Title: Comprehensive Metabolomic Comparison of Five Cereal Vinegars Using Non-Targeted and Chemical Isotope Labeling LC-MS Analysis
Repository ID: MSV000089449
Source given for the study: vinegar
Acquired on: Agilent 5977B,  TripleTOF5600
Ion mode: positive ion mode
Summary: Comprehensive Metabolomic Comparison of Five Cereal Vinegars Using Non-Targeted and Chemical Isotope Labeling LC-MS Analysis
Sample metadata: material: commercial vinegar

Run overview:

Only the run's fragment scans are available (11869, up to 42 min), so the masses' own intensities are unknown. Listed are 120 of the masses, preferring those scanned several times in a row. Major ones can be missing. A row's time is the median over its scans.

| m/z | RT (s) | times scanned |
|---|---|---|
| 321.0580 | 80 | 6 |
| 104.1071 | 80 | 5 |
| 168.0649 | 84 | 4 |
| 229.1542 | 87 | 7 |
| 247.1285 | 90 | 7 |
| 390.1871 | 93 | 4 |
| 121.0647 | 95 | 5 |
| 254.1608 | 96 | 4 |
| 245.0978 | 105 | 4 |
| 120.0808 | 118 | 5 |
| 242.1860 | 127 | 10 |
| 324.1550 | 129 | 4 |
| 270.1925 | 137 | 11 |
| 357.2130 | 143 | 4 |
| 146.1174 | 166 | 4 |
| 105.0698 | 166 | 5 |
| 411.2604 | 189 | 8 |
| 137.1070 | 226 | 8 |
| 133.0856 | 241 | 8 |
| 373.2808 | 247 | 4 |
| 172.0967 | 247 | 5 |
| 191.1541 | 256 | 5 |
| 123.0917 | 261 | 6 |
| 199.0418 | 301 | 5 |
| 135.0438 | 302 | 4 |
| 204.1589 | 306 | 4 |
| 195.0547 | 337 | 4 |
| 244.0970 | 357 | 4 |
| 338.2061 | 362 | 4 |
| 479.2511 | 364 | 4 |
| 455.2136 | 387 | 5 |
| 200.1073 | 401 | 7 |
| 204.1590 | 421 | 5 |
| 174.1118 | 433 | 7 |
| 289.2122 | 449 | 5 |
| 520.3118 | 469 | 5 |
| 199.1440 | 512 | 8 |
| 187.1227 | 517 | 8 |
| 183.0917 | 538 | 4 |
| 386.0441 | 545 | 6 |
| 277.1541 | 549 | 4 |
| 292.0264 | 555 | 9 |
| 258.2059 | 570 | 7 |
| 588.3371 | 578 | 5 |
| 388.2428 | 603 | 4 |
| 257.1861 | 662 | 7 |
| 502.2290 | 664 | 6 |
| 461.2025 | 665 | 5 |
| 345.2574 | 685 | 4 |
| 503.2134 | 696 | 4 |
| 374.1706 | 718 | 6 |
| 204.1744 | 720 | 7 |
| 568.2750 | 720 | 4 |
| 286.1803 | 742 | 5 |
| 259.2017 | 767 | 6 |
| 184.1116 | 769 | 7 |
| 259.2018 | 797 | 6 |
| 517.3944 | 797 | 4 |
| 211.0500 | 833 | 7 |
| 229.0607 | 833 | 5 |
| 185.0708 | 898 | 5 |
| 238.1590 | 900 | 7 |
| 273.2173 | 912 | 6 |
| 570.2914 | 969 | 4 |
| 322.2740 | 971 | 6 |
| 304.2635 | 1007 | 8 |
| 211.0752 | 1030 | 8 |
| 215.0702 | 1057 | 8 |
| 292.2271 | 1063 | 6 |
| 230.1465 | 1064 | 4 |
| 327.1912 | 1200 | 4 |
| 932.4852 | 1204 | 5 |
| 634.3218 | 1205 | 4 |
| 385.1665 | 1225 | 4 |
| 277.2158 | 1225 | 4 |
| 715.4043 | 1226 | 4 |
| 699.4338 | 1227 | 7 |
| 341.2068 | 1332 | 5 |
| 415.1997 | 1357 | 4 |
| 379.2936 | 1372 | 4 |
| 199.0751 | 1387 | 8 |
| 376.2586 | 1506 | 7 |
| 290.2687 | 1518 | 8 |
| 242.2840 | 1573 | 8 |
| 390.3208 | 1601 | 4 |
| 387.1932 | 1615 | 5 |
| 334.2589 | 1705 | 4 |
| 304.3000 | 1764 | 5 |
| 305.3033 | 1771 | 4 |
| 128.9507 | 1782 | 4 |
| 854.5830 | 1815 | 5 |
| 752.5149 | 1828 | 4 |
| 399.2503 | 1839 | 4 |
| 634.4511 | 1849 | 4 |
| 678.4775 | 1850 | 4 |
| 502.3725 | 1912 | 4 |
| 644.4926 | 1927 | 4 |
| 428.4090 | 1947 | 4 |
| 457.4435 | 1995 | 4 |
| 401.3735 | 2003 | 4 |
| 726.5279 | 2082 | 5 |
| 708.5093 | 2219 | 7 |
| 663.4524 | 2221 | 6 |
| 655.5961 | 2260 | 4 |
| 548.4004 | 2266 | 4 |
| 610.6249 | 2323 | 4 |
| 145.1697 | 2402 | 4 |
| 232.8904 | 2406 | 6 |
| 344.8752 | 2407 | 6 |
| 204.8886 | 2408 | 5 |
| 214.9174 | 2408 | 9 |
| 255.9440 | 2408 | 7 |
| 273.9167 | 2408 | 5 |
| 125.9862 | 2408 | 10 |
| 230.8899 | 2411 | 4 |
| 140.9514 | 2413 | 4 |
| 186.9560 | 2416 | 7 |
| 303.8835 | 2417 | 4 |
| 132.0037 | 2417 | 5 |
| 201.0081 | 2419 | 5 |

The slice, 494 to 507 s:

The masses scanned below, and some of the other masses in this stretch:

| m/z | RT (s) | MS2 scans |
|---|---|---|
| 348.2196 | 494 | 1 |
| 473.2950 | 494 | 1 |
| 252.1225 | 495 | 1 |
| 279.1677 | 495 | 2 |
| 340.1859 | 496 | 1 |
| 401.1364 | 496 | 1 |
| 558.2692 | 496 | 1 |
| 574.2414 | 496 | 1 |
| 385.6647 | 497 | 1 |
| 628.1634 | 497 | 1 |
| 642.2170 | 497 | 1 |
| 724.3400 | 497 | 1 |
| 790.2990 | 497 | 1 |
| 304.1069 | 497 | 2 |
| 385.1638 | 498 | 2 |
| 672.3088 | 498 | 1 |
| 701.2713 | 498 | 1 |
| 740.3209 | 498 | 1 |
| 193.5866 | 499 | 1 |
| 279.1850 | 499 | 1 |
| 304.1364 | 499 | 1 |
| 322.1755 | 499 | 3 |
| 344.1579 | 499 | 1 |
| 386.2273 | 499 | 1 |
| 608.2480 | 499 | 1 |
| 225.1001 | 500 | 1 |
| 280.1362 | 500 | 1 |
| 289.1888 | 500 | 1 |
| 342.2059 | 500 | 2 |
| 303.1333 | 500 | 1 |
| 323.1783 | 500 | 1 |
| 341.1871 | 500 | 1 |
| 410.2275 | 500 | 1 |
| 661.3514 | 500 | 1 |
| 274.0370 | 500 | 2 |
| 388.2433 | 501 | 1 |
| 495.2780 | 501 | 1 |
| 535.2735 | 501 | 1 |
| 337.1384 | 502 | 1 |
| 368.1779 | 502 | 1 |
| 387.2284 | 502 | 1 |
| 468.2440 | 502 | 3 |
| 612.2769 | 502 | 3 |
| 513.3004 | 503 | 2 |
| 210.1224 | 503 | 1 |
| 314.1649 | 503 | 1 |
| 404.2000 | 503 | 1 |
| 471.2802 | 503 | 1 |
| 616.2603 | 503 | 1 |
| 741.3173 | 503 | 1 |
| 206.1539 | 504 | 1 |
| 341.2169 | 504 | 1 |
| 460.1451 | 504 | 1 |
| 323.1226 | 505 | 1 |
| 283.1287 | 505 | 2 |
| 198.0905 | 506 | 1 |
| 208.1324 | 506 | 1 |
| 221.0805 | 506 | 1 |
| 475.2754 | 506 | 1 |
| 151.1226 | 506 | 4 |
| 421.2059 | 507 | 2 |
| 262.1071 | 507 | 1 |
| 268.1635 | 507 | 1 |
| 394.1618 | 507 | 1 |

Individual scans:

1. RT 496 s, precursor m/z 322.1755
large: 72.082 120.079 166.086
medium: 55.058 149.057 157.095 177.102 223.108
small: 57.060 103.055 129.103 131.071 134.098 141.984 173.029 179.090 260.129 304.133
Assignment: [M+H]+ of C16H23N3O4; probably Val-Gly-Phe, CC(C)C(N)C(=O)NCC(=O)NC(Cc1ccccc1)C(=O)O or a near isomer.
Fragment ions:
  m/z 72.082 C4H10N+
  m/z 103.055 C8H7+
  m/z 129.103 C6H13N2O+
  m/z 134.098 C9H12N+
  m/z 166.086 C9H12NO2+
  m/z 177.102 C10H13N2O+
  m/z 223.108 C11H15N2O3+

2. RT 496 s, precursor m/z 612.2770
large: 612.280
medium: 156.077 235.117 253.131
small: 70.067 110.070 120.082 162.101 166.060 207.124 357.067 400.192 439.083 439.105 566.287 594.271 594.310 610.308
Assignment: Likely formula C29H37N7O8 ([M+H]+, ion C29H38N7O8+).
Fragment ions:
  m/z 110.070 C5H8N3+
  m/z 120.082 C8H10N+
  m/z 156.077 C6H10N3O2+
  m/z 253.131 C11H17N4O3+
  m/z 594.271 C29H36N7O7+
  m/z 612.280 C29H38N7O8+ (precursor)

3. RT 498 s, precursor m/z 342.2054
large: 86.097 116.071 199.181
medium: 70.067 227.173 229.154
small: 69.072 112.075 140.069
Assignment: Best ion formula, uncertain: C16H28N3O5+.
Fragment ions:
  m/z 86.097 C5H12N+
  m/z 112.075 C6H10NO+
  m/z 116.071 C5H10NO2+
  m/z 199.181 C11H23N2O+
  m/z 229.154 C11H21N2O3+

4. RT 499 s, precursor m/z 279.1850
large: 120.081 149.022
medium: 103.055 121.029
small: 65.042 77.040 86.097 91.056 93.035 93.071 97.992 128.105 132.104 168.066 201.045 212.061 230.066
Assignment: Likely formula C19H22N2 ([M+H]+, ion C19H23N2+).
Fragment ions:
  m/z 86.097 C5H12N+
  m/z 103.055 C8H7+
  m/z 120.081 C8H10N+

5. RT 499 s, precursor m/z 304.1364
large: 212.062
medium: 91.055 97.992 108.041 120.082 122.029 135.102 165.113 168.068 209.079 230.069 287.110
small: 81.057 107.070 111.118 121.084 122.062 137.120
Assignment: Precursor loses NH3 to 287.110. Small ions: 120.082 C8H10N+, 107.070 C4H11O3+, 91.055 C7H7+.

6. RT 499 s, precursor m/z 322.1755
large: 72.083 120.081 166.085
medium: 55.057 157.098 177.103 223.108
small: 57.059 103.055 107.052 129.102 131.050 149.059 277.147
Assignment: [M+H]+ of C16H23N3O4; probably Val-Gly-Phe, CC(C)C(N)C(=O)NCC(=O)NC(Cc1ccccc1)C(=O)O or a near isomer. Class: Polypeptides.
Fragment ions:
  m/z 103.055 C8H7+
  m/z 120.081 C8H10N+
  m/z 129.102 C6H13N2O+
  m/z 157.098 C7H13N2O2+
  m/z 177.103 C10H13N2O+
  m/z 223.108 C11H15N2O3+

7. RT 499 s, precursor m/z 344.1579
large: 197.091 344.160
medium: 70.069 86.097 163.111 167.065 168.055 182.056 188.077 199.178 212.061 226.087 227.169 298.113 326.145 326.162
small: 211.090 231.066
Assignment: Comes out with scan 1, and together they fit one molecule, C16H23N3O4, as [M+H]+ there and [M+Na]+ here. Tentatively Val-Gly-Phe, CC(C)C(N)C(=O)NCC(=O)NC(Cc1ccccc1)C(=O)O or a related isomer (C16H23N3O4, [M+Na]+). This ion alone may not settle the call.
Fragment ions:
  m/z 86.097 C5H12N+
  m/z 163.111 C11H15O+
  m/z 182.056 C7H8N3O3+
  m/z 226.087 C14H12NO2+
  m/z 231.066 C13H11O4+
  m/z 344.160 C16H23N3NaO4+ (precursor)

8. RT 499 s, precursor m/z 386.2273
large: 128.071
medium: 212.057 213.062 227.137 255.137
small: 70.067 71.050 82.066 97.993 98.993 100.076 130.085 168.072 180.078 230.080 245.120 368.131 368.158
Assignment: Likely formula C18H31N3O6 ([M+H]+, ion C18H32N3O6+). Class: Carboxylic acids and derivatives.
Fragment ions:
  m/z 100.076 C5H10NO+
  m/z 128.071 C6H10NO2+
  m/z 212.057 C9H10NO5+
  m/z 255.137 C17H19O2+

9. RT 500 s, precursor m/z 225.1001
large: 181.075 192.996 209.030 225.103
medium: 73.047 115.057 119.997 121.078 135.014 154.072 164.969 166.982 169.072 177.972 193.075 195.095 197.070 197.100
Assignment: Precursor loses C2H4 to 197.070, CH4O to 193.075.

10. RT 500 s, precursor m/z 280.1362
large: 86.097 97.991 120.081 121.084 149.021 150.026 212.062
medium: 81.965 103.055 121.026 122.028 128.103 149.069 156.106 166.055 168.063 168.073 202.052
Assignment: Small ions: 120.081 C8H10N+, 103.055 C8H7+, 86.097 C5H12N+. Possible markers: 120.081 (phenylalanine immonium), 86.097 (leucine or isoleucine immonium).

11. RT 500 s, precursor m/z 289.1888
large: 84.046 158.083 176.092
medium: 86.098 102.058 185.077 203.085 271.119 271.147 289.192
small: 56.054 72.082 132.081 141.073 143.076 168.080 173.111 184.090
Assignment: Small ions: 132.081 C9H10N+, 84.046 C4H6NO+, 72.082 C4H10N+. Possible markers: 84.046 (glutamate or glutamine fragment).

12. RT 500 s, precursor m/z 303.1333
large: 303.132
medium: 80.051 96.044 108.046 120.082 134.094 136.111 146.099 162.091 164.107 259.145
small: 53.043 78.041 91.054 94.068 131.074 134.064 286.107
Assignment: Precursor loses NH3 to 286.107, CO2 to 259.145. Small ions: 91.054 C7H7+, 80.051 C5H6N+. Possible markers: 91.054 (benzyl or tropylium).

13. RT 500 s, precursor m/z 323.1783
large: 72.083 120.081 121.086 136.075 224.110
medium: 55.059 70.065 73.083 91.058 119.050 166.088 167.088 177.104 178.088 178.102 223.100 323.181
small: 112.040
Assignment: Tentatively Val-Gly-Phe, CC(C)C(N)C(=O)NCC(=O)NC(Cc1ccccc1)C(=O)O or a related isomer (C16H23N3O4, [M+H]+). The selected precursor is its M+1 isotope peak.

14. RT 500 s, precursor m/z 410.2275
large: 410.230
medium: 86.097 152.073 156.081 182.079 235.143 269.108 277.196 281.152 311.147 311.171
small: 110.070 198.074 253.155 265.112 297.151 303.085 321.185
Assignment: Small ions: 156.081 C11H10N+, 86.097 C5H12N+. Possible markers: 86.097 (leucine or isoleucine immonium).

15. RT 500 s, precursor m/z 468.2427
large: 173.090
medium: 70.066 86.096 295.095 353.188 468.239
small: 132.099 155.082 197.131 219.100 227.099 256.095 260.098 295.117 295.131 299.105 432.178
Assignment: Best ion formula, uncertain: C21H34N5O7+. A better scan would help confirm this.
Fragment ions:
  m/z 70.066 C4H8N+
  m/z 86.096 C5H12N+
  m/z 155.082 C7H11N2O2+
  m/z 260.098 C8H14N5O5+
  m/z 295.117 C15H19O6+

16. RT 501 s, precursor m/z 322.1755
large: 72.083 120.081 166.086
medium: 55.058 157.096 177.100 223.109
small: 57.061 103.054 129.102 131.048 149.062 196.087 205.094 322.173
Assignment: [M+H]+ of C16H23N3O4; probably Val-Gly-Phe, CC(C)C(N)C(=O)NCC(=O)NC(Cc1ccccc1)C(=O)O or a near isomer. Class: Polypeptides.
Fragment ions:
  m/z 103.054 C8H7+
  m/z 120.081 C8H10N+
  m/z 129.102 C6H13N2O+
  m/z 157.096 C7H13N2O2+
  m/z 166.086 C9H12NO2+
  m/z 223.109 C11H15N2O3+
  m/z 322.173 C16H24N3O4+ (precursor)

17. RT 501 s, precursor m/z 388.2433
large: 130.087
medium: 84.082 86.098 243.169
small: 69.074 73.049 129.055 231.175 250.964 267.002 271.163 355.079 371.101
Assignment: The ion is C18H34N3O6+. This ion alone may not settle the call.
Fragment ions:
  m/z 130.087 C6H12NO2+
  m/z 243.169 C12H23N2O3+

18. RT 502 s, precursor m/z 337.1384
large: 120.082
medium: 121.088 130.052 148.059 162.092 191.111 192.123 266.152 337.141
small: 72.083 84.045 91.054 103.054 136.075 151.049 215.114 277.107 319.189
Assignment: Likely formula C16H20N2O6 ([M+H]+, ion C16H21N2O6+).
Structure candidates for C16H20N2O6 [M+H]+, most likely first:
  CC(=O)NC(Cc1ccccc1)C(=O)NC(CCC(=O)O)C(=O)O (38%)
  COC(=O)C(Cc1ccccc1)NC(=O)C(NC=O)C(C)C(=O)O (4%)
  not listed (58%)
Fragment ions:
  m/z 84.045 C4H6NO+
  m/z 91.054 C7H7+
  m/z 103.054 C8H7+
  m/z 120.082 C8H10N+
  m/z 136.075 C8H10NO+
  m/z 151.049 C7H7N2O2+
  m/z 162.092 C10H12NO+
  m/z 277.107 C15H17O5+
  m/z 337.141 C16H21N2O6+ (precursor)

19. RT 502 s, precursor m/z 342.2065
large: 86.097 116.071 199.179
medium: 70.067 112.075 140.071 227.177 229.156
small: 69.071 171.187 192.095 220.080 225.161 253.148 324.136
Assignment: Small ions: 140.071 C7H10NO2+, 116.071 C5H10NO2+, 86.097 C5H12N+. Possible markers: 86.097 (leucine or isoleucine immonium).

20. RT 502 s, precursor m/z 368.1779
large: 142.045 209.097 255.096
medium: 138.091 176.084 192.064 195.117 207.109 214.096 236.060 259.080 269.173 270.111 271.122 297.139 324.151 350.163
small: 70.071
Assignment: Formula candidates: C17H26N3O6+, score 0.11.

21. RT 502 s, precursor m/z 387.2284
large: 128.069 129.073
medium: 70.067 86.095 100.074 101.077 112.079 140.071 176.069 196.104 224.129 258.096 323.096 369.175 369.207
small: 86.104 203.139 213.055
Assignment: Best ion formula, uncertain: C18H32N3O6+. The selected precursor is its M+1 isotope peak.

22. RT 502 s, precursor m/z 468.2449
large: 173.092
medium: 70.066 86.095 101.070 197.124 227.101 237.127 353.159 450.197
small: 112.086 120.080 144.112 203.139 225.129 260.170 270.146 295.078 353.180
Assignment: Best ion formula, uncertain: C21H34N5O7+. A better scan would help confirm this.
Fragment ions:
  m/z 70.066 C4H8N+
  m/z 86.095 C5H12N+
  m/z 120.080 C8H10N+
  m/z 144.112 C6H14N3O+
  m/z 173.092 C7H13N2O3+
  m/z 197.124 C5H17N4O4+
  m/z 203.139 C9H19N2O3+
  m/z 237.127 C17H17O+
  m/z 260.170 C10H22N5O3+
  m/z 353.180 C16H25N4O5+

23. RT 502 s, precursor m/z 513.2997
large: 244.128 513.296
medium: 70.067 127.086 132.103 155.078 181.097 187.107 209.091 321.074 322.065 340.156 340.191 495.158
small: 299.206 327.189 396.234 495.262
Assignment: No annotation.

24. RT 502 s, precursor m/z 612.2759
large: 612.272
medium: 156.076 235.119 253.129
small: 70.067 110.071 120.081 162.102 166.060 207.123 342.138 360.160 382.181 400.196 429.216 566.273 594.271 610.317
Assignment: Formula candidates: C28H42N3O12+, score 0.28. Precursor loses CH2O2 to 566.273. Small ions: 120.081 C8H10N+. Possible markers: 120.081 (phenylalanine immonium).

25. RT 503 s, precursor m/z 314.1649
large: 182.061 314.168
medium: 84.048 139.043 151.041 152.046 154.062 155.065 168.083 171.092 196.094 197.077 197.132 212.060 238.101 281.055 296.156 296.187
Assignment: Best ion formula, uncertain: C18H21FN3O+.
Fragment ions:
  m/z 168.083 C9H11FNO+
  m/z 182.061 C12H8NO+
  m/z 197.077 C14H10F+
  m/z 197.132 C15H17+
  m/z 238.101 C16H13FN+
  m/z 296.156 C18H19FN3+
  m/z 314.168 C18H21FN3O+ (precursor)

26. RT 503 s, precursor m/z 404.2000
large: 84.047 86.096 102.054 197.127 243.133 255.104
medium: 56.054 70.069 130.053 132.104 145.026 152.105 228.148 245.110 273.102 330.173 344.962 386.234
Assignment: Small ions: 86.096 C5H12N+. Possible markers: 86.096 (leucine or isoleucine immonium).

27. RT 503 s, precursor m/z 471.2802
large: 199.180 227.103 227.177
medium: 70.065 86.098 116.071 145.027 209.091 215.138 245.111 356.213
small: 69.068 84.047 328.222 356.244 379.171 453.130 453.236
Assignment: Small ions: 116.071 C5H10NO2+, 70.065 C4H8N+.

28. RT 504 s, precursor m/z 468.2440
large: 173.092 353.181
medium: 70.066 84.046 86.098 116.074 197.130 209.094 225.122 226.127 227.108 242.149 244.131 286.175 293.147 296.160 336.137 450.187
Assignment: Best ion formula, uncertain: C21H34N5O7+.
Fragment ions:
  m/z 70.066 C4H8N+
  m/z 173.092 C7H13N2O3+
  m/z 197.130 C10H17N2O2+
  m/z 227.108 C15H15O2+
  m/z 242.149 C11H20N3O3+
  m/z 286.175 C13H24N3O4+
  m/z 296.160 C14H22N3O4+
  m/z 336.137 C19H18N3O3+
  m/z 353.181 C16H25N4O5+

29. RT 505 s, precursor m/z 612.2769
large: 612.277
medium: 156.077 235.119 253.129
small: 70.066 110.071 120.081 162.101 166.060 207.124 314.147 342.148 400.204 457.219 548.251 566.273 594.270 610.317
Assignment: Likely formula C29H37N7O8 ([M+H]+, ion C29H38N7O8+).
Fragment ions:
  m/z 70.066 C4H8N+
  m/z 110.071 C5H8N3+
  m/z 120.081 C8H10N+
  m/z 156.077 C6H10N3O2+
  m/z 314.147 C12H20N5O5+
  m/z 400.204 C25H26N3O2+
  m/z 566.273 C28H36N7O6+
  m/z 594.270 C29H36N7O7+
  m/z 612.277 C29H38N7O8+ (precursor)

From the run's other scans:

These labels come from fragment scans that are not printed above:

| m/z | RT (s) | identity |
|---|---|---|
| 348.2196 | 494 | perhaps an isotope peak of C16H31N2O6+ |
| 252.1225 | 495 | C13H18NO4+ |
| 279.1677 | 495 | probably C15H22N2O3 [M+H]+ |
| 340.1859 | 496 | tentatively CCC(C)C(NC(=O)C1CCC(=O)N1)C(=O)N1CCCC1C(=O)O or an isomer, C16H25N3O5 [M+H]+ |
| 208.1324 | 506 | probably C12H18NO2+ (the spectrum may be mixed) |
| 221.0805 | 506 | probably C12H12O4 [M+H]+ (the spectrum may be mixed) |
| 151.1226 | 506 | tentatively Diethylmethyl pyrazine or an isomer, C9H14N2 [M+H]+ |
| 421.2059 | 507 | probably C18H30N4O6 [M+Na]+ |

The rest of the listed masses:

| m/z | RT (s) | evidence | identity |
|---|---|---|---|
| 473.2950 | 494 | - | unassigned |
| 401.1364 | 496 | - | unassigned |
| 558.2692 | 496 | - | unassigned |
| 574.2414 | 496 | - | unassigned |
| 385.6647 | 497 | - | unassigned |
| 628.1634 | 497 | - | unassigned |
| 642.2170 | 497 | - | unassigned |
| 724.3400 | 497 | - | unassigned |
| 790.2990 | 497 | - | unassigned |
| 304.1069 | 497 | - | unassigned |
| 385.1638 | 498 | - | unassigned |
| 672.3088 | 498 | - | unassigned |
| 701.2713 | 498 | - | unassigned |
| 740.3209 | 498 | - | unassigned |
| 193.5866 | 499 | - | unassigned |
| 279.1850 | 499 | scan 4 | probably C19H22N2 [M+H]+ |
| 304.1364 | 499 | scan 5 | unassigned |
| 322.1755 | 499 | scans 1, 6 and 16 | likely Val-Gly-Phe or an isomer, C16H23N3O4 [M+H]+ |
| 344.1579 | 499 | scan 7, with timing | probably [M+Na]+ of the molecule that gives 322.1755 (likely Val-Gly-Phe or an isomer) |
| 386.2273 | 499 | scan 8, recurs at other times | probably C18H31N3O6 [M+H]+ (perhaps background, or a peak's tail) |
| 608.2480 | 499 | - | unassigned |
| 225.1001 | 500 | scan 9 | unassigned |
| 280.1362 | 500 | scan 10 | unassigned |
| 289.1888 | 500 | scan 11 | unassigned |
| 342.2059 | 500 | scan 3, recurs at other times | tentatively C16H28N3O5+ (perhaps background, or a peak's tail) |
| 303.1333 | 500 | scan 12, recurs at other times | unassigned (perhaps background, or a peak's tail) |
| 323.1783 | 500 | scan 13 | perhaps an isotope peak of C16H24N3O4+ |
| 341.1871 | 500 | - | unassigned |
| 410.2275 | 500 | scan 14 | unassigned |
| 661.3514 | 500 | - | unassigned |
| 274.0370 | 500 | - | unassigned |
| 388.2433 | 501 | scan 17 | probably C18H34N3O6+ |
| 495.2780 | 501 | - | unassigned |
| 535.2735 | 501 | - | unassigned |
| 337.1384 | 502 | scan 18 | probably C16H20N2O6 [M+H]+ |
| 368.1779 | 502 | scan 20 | unassigned |
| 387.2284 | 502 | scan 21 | perhaps an isotope peak of C18H32N3O6+ |
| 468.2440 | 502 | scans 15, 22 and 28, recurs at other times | tentatively C21H34N5O7+ (perhaps background, or a peak's tail) |
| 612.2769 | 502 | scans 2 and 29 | probably C29H37N7O8 [M+H]+ |
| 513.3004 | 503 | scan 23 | unassigned |
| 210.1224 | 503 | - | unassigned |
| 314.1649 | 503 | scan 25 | tentatively C18H21FN3O+ |
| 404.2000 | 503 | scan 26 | unassigned |
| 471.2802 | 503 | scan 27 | unassigned |
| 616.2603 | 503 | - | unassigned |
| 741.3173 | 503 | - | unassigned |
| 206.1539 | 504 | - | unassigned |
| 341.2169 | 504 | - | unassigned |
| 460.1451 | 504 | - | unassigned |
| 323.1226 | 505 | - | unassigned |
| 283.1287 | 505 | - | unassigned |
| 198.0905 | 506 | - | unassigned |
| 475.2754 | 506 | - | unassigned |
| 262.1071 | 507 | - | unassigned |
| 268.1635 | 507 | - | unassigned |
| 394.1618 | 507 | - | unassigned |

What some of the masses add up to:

- At 499 s, 2 masses probably come from one molecule, likely Val-Gly-Phe or an isomer (C16H23N3O4): 322.1755 [M+H]+ and 344.1579 [M+Na]+.